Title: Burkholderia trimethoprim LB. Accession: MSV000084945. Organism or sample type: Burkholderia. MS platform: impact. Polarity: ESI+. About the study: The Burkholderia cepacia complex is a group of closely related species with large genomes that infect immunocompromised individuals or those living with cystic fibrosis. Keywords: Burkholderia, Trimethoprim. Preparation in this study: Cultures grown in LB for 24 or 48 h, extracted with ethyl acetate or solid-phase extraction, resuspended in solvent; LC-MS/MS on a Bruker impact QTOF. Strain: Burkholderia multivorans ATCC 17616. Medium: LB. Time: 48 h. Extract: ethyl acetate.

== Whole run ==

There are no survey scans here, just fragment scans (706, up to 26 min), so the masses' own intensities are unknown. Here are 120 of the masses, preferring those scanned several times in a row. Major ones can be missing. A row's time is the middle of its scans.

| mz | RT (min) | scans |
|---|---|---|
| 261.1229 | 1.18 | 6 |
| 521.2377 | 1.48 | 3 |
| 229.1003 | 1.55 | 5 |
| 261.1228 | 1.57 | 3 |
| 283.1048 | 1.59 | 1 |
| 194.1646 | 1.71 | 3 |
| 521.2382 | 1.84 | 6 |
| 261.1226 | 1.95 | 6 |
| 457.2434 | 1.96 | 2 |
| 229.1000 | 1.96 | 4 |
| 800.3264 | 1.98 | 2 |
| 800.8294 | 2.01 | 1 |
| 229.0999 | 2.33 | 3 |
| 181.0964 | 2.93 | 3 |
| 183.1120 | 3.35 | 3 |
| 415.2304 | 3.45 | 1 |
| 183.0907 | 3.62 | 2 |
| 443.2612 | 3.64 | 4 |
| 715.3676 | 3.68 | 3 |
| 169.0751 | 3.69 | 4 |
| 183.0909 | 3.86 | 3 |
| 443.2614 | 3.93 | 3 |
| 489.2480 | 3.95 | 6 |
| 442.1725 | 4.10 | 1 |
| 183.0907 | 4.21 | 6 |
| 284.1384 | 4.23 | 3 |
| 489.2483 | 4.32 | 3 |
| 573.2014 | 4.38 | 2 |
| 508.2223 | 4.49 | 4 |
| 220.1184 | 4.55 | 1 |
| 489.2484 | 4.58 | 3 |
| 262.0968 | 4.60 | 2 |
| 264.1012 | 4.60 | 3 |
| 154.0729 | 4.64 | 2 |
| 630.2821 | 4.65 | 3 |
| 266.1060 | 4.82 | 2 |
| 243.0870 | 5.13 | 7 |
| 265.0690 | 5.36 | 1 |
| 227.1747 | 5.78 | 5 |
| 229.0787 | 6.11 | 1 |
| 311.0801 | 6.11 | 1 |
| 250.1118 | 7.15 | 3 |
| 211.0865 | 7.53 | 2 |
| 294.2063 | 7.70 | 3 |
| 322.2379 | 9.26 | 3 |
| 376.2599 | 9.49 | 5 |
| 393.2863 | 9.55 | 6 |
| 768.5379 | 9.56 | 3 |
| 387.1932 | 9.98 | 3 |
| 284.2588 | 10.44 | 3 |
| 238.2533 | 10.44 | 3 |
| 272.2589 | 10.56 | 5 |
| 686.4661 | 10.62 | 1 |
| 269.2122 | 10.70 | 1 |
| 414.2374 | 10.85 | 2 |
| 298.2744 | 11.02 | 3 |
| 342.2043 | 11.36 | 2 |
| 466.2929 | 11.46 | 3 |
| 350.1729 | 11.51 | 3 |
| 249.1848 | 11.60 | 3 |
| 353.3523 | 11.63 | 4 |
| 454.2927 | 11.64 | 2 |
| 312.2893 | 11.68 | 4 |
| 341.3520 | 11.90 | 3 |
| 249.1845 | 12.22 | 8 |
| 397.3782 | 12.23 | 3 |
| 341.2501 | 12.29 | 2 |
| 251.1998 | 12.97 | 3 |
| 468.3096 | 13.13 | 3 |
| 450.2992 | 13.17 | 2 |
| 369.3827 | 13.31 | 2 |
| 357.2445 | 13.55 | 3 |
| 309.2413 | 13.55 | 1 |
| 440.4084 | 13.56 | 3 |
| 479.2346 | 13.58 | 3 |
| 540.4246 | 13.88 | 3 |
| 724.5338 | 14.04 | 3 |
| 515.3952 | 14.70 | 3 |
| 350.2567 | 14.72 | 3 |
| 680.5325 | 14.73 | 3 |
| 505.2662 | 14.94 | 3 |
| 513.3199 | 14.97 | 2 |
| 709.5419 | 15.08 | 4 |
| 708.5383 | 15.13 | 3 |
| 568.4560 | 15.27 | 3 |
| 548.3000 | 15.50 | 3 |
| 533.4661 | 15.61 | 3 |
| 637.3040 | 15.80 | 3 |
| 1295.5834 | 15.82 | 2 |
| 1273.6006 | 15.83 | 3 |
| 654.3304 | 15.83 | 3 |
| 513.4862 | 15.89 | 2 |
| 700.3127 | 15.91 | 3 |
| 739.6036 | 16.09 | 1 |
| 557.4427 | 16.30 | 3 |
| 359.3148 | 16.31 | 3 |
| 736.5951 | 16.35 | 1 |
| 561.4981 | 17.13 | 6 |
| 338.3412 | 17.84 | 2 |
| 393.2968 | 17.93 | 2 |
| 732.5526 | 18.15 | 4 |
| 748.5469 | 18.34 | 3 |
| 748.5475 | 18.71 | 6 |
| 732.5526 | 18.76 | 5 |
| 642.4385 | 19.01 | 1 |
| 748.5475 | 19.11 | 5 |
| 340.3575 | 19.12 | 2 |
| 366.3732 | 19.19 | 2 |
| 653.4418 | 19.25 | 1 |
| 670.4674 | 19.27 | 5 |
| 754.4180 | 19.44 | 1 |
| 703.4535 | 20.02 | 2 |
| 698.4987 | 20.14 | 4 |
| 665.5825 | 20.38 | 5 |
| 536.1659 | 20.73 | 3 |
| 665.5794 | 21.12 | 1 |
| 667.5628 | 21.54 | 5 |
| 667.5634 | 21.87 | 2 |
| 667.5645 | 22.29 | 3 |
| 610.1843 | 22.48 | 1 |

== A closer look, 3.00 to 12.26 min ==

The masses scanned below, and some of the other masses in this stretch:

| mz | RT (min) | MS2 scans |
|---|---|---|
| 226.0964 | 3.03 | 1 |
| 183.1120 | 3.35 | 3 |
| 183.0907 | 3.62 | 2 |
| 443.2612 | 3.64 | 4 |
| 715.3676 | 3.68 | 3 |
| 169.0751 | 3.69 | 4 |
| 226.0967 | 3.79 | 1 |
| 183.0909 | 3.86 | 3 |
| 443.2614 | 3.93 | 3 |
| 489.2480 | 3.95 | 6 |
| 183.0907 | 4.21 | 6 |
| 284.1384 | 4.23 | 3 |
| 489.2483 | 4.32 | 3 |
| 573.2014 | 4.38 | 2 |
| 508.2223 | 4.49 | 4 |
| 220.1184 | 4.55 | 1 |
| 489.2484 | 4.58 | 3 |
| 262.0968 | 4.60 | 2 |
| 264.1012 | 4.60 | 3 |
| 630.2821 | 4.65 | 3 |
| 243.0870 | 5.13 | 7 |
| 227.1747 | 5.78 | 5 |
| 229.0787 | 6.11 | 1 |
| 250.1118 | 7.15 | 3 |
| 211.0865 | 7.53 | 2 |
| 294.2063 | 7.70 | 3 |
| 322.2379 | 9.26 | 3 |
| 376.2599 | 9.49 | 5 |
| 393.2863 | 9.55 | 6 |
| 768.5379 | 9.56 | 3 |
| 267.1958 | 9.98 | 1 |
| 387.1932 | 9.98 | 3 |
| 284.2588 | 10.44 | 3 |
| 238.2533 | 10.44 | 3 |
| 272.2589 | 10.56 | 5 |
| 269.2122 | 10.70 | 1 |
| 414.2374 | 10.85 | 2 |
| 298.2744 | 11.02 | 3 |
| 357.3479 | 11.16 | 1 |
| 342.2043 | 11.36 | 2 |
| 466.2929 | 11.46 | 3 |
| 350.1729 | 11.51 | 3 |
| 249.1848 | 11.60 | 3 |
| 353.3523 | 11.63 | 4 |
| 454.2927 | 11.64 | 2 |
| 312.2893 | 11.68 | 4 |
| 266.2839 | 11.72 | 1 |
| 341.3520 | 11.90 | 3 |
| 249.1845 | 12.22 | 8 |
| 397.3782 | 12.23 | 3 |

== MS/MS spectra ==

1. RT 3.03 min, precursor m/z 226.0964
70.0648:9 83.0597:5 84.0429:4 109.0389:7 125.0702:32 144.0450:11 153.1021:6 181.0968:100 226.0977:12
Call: Best ion formula, uncertain: C13H12N3O+. A better scan would help confirm this. Much of the strong signal is not assigned to this ion.

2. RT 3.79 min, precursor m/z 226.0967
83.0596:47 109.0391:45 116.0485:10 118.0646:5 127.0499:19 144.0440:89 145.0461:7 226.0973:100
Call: Likely formula C13H11N3O ([M+H]+, ion C13H12N3O+). (p = 1.00). Likely class: Indoles and derivatives.
Fragment ions:
226.0973: precursor
144.0440: C9H6NO+
118.0646: C8H8N+
116.0485: C8H6N+
109.0391: C5H5N2O+
83.0596: C4H7N2+

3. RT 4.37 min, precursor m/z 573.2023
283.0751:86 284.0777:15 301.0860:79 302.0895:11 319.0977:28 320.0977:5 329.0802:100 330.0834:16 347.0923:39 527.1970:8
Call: Formula candidates: C35H29N2O6+ 0.12.

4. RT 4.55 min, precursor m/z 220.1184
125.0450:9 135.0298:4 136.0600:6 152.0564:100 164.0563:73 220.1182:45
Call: Likely formula C10H13N5O ([M+H]+, ion C10H14N5O+). (p = 0.99).
Fragment ions:
220.1182: precursor
164.0563: C6H6N5O+
152.0564: C5H6N5O+
136.0600: C5H6N5+
135.0298: C5H3N4O+
125.0450: C4H5N4O+
Chance of each structure for C10H13N5O [M+H]+:
8-oxo-isopentenyladenine, CC(C)=CCNc1ncnc2[nH]c(=O)[nH]c12 0.42
6-(3-methylbut-2-enylimino)-3,5-dihydropurin-2-one, CC(C)=CCN=C1NC(=O)NC2=NC=NC21 0.18
not listed 0.40

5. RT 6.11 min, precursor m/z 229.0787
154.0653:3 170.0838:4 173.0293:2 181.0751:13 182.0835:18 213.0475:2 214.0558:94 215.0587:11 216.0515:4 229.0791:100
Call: Likely formula C13H12N2S ([M+H]+, ion C13H13N2S+). (p = 0.99).
Fragment ions:
229.0791: precursor
181.0751: C12H9N2+
Chance of each structure for C13H12N2S [M+H]+:
1-methyl-4-methylthio-beta-carboline, CSc1cnc(C)c2[nH]c3ccccc3c12 0.41
CSc1ccc2c(c1)[nH]c1c(C)nccc12 (in silico) 0.03
CSc1cc2c([nH]c3ccccc32)c(C)n1 (in silico) 0.03
not listed 0.53

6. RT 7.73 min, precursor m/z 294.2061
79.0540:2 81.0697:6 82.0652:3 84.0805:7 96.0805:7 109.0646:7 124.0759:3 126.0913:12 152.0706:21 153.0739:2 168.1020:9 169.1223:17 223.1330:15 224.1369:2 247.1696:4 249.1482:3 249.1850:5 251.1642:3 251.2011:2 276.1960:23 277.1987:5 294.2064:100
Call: Ion formula C17H28NO3+; adduct and structure open. (p = 1.00).
Fragment ions:
294.2064: precursor
276.1960: C17H26NO2+
251.2011: C16H27O2+
251.1642: C15H23O3+
249.1850: C16H25O2+
249.1482: C15H21O3+
247.1696: C16H23O2+
223.1330: C13H19O3+
169.1223: C10H17O2+
168.1020: C9H14NO2+
152.0706: C8H10NO2+
126.0913: C7H12NO+
124.0759: C7H10NO+
109.0646: C7H9O+
96.0805: C6H10N+
84.0805: C5H10N+
82.0652: C5H8N+
81.0697: C6H9+
79.0540: C6H7+

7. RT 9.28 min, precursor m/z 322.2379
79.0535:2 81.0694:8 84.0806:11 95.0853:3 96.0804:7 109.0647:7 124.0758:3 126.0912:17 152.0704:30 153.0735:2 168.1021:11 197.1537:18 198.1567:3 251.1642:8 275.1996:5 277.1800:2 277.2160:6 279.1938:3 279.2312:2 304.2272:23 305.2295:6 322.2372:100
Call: Likely formula C19H31NO3 ([M+H]+, ion C19H32NO3+). (p = 0.72).
Fragment ions:
322.2372: precursor
304.2272: C19H30NO2+
279.2312: C18H31O2+
279.1938: C17H27O3+
277.2160: C18H29O2+
277.1800: C17H25O3+
275.1996: C18H27O2+
251.1642: C15H23O3+
197.1537: C12H21O2+
168.1021: C9H14NO2+
152.0704: C8H10NO2+
126.0912: C7H12NO+
124.0758: C7H10NO+
109.0647: C7H9O+
96.0804: C6H10N+
95.0853: C7H11+
84.0806: C5H10N+
81.0694: C6H9+
79.0535: C6H7+

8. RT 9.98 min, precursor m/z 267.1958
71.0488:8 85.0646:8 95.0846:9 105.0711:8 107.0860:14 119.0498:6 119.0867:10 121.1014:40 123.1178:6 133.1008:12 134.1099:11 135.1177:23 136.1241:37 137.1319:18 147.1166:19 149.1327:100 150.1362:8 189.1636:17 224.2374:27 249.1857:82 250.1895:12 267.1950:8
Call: Ion formula C16H27O3+; adduct and structure open. (p = 1.00).
Fragment ions:
267.1950: precursor
249.1857: C16H25O2+
189.1636: C14H21+
149.1327: C11H17+
147.1166: C11H15+
137.1319: C10H17+
135.1177: C10H15+
133.1008: C10H13+
123.1178: C9H15+
121.1014: C9H13+
119.0498: C8H7O+
107.0860: C8H11+
95.0846: C7H11+
85.0646: C5H9O+
71.0488: C4H7O+

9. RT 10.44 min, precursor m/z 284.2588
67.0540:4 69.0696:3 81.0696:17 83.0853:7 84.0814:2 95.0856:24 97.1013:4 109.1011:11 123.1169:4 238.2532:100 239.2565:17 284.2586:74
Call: Likely formula C17H33NO2 ([M+H]+, ion C17H34NO2+). (p = 0.96).
Fragment ions:
284.2586: precursor
238.2532: C16H32N+
109.1011: C8H13+
97.1013: C7H13+
95.0856: C7H11+
83.0853: C6H11+
81.0696: C6H9+
67.0540: C5H7+
Chance of each structure for C17H33NO2 [M+H]+:
CCCCCCCCCCCC1CCCC(C(=O)O)N1 (in silico) 0.09
CCCCCCC=CCCCCCCCC(N)C(=O)O (in silico) 0.08
5-dodecylpyrrolidine-2-carboxylic acid, CCCCCCCCCCCCC1CCC(C(=O)O)N1 0.08
not listed 0.75

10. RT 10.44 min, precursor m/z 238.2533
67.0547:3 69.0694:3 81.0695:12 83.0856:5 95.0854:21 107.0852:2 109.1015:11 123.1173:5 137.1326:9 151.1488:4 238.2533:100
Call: Ion formula C16H32N+; adduct and structure open. (p = 1.00).
Fragment ions:
238.2533: precursor
151.1488: C11H19+
137.1326: C10H17+
123.1173: C9H15+
109.1015: C8H13+
107.0852: C8H11+
95.0854: C7H11+
83.0856: C6H11+
81.0695: C6H9+
69.0694: C5H9+
67.0547: C5H7+

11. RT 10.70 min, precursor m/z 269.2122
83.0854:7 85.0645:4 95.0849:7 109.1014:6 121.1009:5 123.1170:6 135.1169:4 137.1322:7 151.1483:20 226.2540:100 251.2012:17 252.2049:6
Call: Losses from the precursor: H2O to 251.2012. Small ions: 151.1483 C11H19+, 137.1322 C10H17+, 123.1170 C9H15+, 109.1014 C8H13+, 83.0854 C6H11+.

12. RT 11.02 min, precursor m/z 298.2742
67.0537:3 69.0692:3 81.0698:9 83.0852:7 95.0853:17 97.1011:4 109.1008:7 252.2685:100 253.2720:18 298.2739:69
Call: Likely formula C18H35NO2 ([M+H]+, ion C18H36NO2+). (p = 0.95).
Fragment ions:
298.2739: precursor
252.2685: C17H34N+
109.1008: C8H13+
95.0853: C7H11+
83.0852: C6H11+
81.0698: C6H9+
Chance of each structure for C18H35NO2 [M+H]+:
2-aminooctadec-9-enoic acid, CCCCCCCCC=CCCCCCCC(N)C(=O)O 0.41
6-dodecylpiperidine-2-carboxylic acid, CCCCCCCCCCCCC1CCCC(C(=O)O)N1 0.06
not listed 0.53

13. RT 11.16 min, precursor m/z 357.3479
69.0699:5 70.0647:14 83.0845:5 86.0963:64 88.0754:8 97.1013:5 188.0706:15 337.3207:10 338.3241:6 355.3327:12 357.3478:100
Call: Likely formula C21H44N2O2 ([M+H]+, ion C21H45N2O2+). (p = 0.84).
Fragment ions:
357.3478: precursor
97.1013: C7H13+
88.0754: C4H10NO+
86.0963: C5H12N+
83.0845: C6H11+
70.0647: C4H8N+
69.0699: C5H9+
Chance of each structure for C21H44N2O2 [M+H]+:
CCCCCCCCCCCCCC(O)CC(=O)NCCCCCN (in silico) 0.12
NCCCCCNC(=O)CCCCCCCCCCCCCCCO (in silico) 0.04
not listed 0.84

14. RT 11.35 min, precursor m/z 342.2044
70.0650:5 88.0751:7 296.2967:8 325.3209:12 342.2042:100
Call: Best ion formula, uncertain: C19H29NNaO3+.

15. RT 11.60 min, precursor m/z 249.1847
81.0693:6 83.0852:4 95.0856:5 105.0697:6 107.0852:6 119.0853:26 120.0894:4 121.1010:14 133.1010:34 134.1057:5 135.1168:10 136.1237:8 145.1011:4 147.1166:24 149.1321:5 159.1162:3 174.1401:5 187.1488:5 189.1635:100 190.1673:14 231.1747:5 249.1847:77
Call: Ion formula C16H25O2+; adduct and structure open. (p = 1.00).
Fragment ions:
249.1847: precursor
231.1747: C16H23O+
189.1635: C14H21+
187.1488: C14H19+
149.1321: C11H17+
147.1166: C11H15+
135.1168: C10H15+
133.1010: C10H13+
121.1010: C9H13+
119.0853: C9H11+
107.0852: C8H11+
105.0697: C8H9+
95.0856: C7H11+
83.0852: C6H11+
81.0693: C6H9+

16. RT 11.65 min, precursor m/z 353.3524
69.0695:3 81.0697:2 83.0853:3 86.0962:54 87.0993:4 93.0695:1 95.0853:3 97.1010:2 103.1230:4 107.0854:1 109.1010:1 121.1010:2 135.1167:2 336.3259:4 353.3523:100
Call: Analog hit: FA 17:1 amide of putrescine | [M+H]+ | delta +14.0157 | +CH2. So [M+H]+ of C22H44N2O. Most simply one more CH2 (methylated form or homolog), position undetermined. The formula is firmer than the structure.
Fragment ions:
353.3523: precursor
336.3259: C22H42NO+
135.1167: C10H15+
121.1010: C9H13+
109.1010: C8H13+
107.0854: C8H11+
103.1230: C5H15N2+
97.1010: C7H13+
95.0853: C7H11+
93.0695: C7H9+
86.0962: C5H12N+
83.0853: C6H11+
81.0697: C6H9+
69.0695: C5H9+

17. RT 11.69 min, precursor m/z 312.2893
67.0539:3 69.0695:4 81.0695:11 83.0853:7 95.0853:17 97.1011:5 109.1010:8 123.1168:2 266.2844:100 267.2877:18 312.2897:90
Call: Likely formula C19H37NO2 ([M+H]+, ion C19H38NO2+). (p = 0.96). Likely class: Carboxylic acids and derivatives.
Fragment ions:
312.2897: precursor
266.2844: C18H36N+
109.1010: C8H13+
97.1011: C7H13+
95.0853: C7H11+
83.0853: C6H11+
81.0695: C6H9+

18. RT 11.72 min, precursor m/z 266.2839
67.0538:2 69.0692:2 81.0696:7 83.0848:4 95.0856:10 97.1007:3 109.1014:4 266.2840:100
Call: Ion formula C18H36N+; adduct and structure open. (p = 1.00).
Fragment ions:
266.2840: precursor
109.1014: C8H13+
97.1007: C7H13+
95.0856: C7H11+
83.0848: C6H11+
81.0696: C6H9+
69.0692: C5H9+
67.0538: C5H7+

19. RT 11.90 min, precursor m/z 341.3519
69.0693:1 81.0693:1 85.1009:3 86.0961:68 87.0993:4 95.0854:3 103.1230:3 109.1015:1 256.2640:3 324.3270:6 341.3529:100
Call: Likely formula C21H44N2O ([M+H]+, ion C21H45N2O+). (p = 0.99). Likely class: Fatty Acyls.
Fragment ions:
341.3529: precursor
324.3270: C21H42NO+
103.1230: C5H15N2+
95.0854: C7H11+
86.0961: C5H12N+
Chance of each structure for C21H44N2O [M+H]+:
N-(5-aminopentyl)hexadecanamide, CCCCCCCCCCCCCCCC(=O)NCCCCCN (in silico) 0.11
not listed 0.89

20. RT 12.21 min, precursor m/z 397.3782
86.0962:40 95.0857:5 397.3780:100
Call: Likely formula C24H48N2O2 ([M+H]+, ion C24H49N2O2+). (p = 0.87).
Fragment ions:
397.3780: precursor
95.0857: C7H11+
86.0962: C5H12N+

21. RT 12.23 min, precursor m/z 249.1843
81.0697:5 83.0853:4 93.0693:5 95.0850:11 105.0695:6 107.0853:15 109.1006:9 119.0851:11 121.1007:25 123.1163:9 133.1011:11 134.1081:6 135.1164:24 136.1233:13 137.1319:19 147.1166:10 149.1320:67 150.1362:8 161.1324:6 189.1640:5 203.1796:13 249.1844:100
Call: Ion formula C16H25O2+; adduct and structure open. (p = 1.00).
Fragment ions:
249.1844: precursor
203.1796: C15H23+
189.1640: C14H21+
161.1324: C12H17+
149.1320: C11H17+
147.1166: C11H15+
137.1319: C10H17+
135.1164: C10H15+
133.1011: C10H13+
123.1163: C9H15+
121.1007: C9H13+
119.0851: C9H11+
109.1006: C8H13+
107.0853: C8H11+
105.0695: C8H9+
95.0850: C7H11+
93.0693: C7H9+
83.0853: C6H11+
81.0697: C6H9+

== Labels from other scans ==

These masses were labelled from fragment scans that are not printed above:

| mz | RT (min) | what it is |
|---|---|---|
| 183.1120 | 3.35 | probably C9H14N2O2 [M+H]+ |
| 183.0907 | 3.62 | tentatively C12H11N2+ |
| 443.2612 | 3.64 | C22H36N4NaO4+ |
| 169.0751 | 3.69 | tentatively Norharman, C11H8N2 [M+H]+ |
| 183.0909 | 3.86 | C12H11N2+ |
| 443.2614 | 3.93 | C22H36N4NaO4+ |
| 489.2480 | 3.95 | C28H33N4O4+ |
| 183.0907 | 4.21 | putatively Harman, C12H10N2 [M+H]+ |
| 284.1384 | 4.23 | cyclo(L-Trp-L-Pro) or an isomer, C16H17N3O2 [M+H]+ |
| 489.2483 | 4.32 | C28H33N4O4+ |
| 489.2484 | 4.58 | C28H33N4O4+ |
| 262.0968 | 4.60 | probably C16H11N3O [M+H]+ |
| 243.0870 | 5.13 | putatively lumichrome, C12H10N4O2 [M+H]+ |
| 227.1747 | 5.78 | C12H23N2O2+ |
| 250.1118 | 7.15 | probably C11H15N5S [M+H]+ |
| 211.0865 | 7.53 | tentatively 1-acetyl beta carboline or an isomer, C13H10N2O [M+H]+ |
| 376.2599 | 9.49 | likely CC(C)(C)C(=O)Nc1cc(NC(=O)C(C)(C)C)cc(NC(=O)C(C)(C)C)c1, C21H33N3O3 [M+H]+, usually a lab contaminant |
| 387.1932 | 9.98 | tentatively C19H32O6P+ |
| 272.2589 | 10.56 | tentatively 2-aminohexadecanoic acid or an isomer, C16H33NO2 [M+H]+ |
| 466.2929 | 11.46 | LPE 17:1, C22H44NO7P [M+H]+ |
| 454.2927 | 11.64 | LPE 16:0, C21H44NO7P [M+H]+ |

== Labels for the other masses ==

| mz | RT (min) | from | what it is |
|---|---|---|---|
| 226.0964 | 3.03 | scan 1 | tentatively C13H12N3O+ (the spectrum may be mixed) |
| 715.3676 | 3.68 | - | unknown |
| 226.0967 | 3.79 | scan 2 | probably C13H11N3O [M+H]+ |
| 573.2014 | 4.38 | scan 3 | unknown |
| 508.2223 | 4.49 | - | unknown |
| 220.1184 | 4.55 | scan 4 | probably C10H13N5O [M+H]+ |
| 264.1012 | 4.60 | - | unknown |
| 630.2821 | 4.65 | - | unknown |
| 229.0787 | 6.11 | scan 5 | probably C13H12N2S [M+H]+ |
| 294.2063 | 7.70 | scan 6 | C17H28NO3+ |
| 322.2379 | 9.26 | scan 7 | probably C19H31NO3 [M+H]+ |
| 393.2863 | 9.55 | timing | probably [M+NH4]+ of the molecule that gives 376.2599 (C21H33N3O3), usually a lab contaminant |
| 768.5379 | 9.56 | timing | probably [2M+NH4]+ of the molecule that gives 376.2599 (C21H33N3O3), usually a lab contaminant |
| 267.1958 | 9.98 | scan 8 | C16H27O3+ |
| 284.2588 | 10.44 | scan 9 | probably C17H33NO2 [M+H]+ |
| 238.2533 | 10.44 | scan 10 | C16H32N+ |
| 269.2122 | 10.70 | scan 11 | unknown |
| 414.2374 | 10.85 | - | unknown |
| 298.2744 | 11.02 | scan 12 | probably C18H35NO2 [M+H]+ |
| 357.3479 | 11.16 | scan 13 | probably C21H44N2O2 [M+H]+ |
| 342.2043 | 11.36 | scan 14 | tentatively C19H29NNaO3+ |
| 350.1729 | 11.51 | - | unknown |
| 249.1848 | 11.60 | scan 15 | C16H25O2+ |
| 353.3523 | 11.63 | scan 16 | probably C22H44N2O [M+H]+ |
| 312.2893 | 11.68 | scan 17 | probably C19H37NO2 [M+H]+ |
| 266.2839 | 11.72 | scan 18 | C18H36N+ |
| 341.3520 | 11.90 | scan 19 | probably C21H44N2O [M+H]+ |
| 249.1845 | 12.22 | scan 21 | C16H25O2+ |
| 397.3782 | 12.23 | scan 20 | probably C24H48N2O2 [M+H]+ |

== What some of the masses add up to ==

- At 9.49 min, 3 masses probably come from one molecule, likely CC(C)(C)C(=O)Nc1cc(NC(=O)C(C)(C)C)cc(NC(=O)C(C)(C)C)c1 (C21H33N3O3), usually a lab contaminant: 376.2599 [M+H]+, 393.2863 [M+NH4]+ and 768.5379 [2M+NH4]+.